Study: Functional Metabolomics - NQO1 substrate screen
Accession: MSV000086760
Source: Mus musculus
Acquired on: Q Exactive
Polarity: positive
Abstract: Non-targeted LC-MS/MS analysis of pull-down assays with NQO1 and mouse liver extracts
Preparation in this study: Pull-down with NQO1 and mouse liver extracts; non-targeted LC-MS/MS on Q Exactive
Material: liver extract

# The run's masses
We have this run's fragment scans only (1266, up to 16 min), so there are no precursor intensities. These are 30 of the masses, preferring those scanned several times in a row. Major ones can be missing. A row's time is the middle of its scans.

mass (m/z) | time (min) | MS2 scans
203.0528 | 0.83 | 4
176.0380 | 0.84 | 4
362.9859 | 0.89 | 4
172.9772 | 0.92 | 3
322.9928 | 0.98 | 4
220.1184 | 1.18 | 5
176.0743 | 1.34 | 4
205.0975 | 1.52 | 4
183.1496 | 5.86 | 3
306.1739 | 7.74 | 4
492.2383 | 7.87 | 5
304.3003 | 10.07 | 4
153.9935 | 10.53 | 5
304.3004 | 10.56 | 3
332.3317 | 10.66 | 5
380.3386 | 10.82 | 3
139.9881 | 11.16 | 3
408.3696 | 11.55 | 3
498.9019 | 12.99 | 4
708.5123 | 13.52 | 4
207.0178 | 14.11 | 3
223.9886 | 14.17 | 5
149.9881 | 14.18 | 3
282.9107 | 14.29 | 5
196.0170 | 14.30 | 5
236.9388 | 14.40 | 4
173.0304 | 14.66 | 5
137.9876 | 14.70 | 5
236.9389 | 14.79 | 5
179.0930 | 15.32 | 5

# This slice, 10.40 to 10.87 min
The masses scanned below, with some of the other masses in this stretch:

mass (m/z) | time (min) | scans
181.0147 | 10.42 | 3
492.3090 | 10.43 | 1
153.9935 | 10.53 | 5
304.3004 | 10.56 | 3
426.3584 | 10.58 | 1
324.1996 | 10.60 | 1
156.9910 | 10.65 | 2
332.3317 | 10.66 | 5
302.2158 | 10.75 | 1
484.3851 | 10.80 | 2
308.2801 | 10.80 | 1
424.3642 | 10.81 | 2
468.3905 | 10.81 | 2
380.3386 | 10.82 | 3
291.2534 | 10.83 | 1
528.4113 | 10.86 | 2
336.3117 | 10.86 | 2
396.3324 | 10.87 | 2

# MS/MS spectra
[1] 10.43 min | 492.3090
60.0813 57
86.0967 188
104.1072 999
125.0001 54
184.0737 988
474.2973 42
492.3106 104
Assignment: LPC 16:2, C24H46NO7P, [M+H]+; lysophosphatidylcholine by its class-specific fragments.
Fragment ions:
492.3106 = C24H47NO7P+ precursor
474.2973 = C24H45NO6P+ (H2O lost)
184.0737 = C5H15NO4P+
125.0001 = C2H6O4P+
104.1072 = C5H14NO+
86.0967 = C5H12N+
60.0813 = C3H10N+

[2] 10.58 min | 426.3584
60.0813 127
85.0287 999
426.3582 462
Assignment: The ion is C25H48NO4+. Likely class: Fatty Acyls.
Fragment ions:
426.3582 = C25H48NO4+ precursor
85.0287 = C4H5O2+
60.0813 = C3H10N+

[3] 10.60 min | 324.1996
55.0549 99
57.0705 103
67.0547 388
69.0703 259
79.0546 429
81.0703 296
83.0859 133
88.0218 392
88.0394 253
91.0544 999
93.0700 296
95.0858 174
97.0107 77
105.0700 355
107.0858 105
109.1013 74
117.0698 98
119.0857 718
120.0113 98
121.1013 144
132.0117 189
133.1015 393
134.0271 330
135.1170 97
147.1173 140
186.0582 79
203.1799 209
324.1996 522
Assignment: The ion is C18H30NO2S+.
Structure candidates for C18H29NO2S [M+H]+, most likely first:
9% CC(C)=CCCC(C)=CCCC(C)=CC1NC(C(=O)O)CS1 (in silico)
5% CCCCCC=CCC=CCC=CCC1NC(C(=O)O)CS1 (in silico)
86% none of these
Fragment ions:
324.1996 = C18H30NO2S+ precursor
203.1799 = C15H23+
186.0582 = C8H12NO2S+
147.1173 = C11H15+
135.1170 = C10H15+
134.0271 = C4H8NO2S+
133.1015 = C10H13+
132.0117 = C4H6NO2S+
121.1013 = C9H13+
120.0113 = C3H6NO2S+
119.0857 = C9H11+
117.0698 = C9H9+
109.1013 = C8H13+
107.0858 = C8H11+
105.0700 = C8H9+
97.0107 = C5H5S+
95.0858 = C7H11+
93.0700 = C7H9+
91.0544 = C7H7+
88.0394 = C3H6NO2+
88.0218 = C3H6NS+
83.0859 = C6H11+
81.0703 = C6H9+
79.0546 = C6H7+
69.0703 = C5H9+
67.0547 = C5H7+
57.0705 = C4H9+
55.0549 = C4H7+

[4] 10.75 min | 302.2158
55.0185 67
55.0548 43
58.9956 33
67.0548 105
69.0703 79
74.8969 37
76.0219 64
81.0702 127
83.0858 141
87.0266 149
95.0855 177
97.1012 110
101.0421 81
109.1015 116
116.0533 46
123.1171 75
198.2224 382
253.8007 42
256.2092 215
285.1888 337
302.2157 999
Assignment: C16H32NO2S+; most likely C16H31NO2S as [M+H]+. No structure assigned. Likely class: Carboxylic acids and derivatives.
Structure candidates for C16H31NO2S [M+H]+, most likely first:
44% 2-dodecyl-1,3-thiazolidine-4-carboxylic acid, CCCCCCCCCCCCC1NC(C(=O)O)CS1
4% CCCCCCCCCCC(C)C1NC(C(=O)O)CS1 (in silico)
52% none of these
Fragment ions:
302.2157 = C16H32NO2S+ precursor
285.1888 = C16H29O2S+ (NH3 lost)
256.2092 = C15H30NS+ (CH2O2 lost)
198.2224 = C13H28N+
123.1171 = C9H15+
116.0533 = C5H10NS+
109.1015 = C8H13+
101.0421 = C5H9S+
97.1012 = C7H13+
95.0855 = C7H11+
87.0266 = C4H7S+
83.0858 = C6H11+
81.0702 = C6H9+
76.0219 = C2H6NS+
69.0703 = C5H9+
67.0548 = C5H7+
58.9956 = C2H3S+
55.0548 = C4H7+
55.0185 = C3H3O+

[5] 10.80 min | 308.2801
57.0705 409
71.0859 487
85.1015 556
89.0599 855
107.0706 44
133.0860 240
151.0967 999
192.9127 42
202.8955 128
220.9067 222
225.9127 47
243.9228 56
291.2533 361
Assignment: C16H38NO4+; most likely C16H34O4 as [M+NH4]+. No structure assigned. Likely class: Organooxygen compounds.
Structure candidates for C16H34O4 [M+NH4]+, most likely first:
49% 2-[2-(2-decoxyethoxy)ethoxy]ethanol, CCCCCCCCCCOCCOCCOCCO
14% 2-[2-[2-(8-methylnonoxy)ethoxy]ethoxy]ethanol, CC(C)CCCCCCCOCCOCCOCCO
6% 2-[2-[2-(3-methylnonoxy)ethoxy]ethoxy]ethanol, CCCCCCC(C)CCOCCOCCOCCO
4% 2-[2-[2-(7-methylnonoxy)ethoxy]ethoxy]ethanol, CCC(C)CCCCCCOCCOCCOCCO
27% none of these
Fragment ions:
291.2533 = C16H35O4+ (NH3 lost)
151.0967 = C6H15O4+
107.0706 = C4H11O3+
85.1015 = C6H13+
71.0859 = C5H11+
57.0705 = C4H9+

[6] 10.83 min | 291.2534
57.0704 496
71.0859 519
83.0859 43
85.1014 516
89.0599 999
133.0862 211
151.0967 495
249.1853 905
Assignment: Comes out with scan 5, and the two masses fit one molecule, C16H34O4, as [M+NH4]+ there and [M+H]+ here. Tentatively 2-[2-(2-decoxyethoxy)ethoxy]ethanol, CCCCCCCCCCOCCOCCOCCO or a related isomer (C16H34O4, [M+H]+). Likely class: Organooxygen compounds.
Fragment ions:
151.0967 = C6H15O4+
85.1014 = C6H13+
83.0859 = C6H11+
71.0859 = C5H11+
57.0704 = C4H9+

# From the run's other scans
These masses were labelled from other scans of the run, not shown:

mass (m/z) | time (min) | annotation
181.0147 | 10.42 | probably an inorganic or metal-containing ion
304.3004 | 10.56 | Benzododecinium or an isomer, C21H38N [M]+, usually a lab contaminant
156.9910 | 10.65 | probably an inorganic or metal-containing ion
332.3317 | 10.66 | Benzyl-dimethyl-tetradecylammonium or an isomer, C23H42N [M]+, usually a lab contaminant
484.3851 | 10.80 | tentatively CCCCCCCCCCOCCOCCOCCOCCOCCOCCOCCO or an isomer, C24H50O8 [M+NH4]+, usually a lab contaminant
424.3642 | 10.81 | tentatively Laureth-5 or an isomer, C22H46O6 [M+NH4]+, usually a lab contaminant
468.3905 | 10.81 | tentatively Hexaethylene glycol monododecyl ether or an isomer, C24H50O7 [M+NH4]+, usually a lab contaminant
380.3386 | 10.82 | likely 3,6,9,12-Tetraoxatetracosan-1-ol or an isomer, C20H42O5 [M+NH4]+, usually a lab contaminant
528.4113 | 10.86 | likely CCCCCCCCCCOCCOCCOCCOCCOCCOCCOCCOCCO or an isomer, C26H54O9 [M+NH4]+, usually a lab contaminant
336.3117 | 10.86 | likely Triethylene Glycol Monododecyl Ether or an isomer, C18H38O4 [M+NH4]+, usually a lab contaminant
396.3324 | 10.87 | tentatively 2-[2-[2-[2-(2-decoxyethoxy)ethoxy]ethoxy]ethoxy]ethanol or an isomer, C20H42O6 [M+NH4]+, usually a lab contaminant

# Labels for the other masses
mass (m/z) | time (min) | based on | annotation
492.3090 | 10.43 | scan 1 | LPC 16:2, C24H46NO7P [M+H]+
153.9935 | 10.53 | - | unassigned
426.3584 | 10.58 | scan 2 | C25H48NO4+
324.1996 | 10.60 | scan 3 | C18H30NO2S+
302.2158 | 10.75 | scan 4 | probably C16H31NO2S [M+H]+
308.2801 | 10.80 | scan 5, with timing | probably [M+NH4]+ of the molecule that gives 291.2534 (tentatively 2-[2-(2-decoxyethoxy)ethoxy]ethanol or an isomer), usually a lab contaminant
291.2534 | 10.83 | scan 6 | tentatively 2-[2-(2-decoxyethoxy)ethoxy]ethanol or an isomer, C16H34O4 [M+H]+, usually a lab contaminant

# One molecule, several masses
- At 10.83 min, 2 masses probably come from one molecule, tentatively 2-[2-(2-decoxyethoxy)ethoxy]ethanol or an isomer (C16H34O4), usually a lab contaminant: 291.2534 [M+H]+ and 308.2801 [M+NH4]+.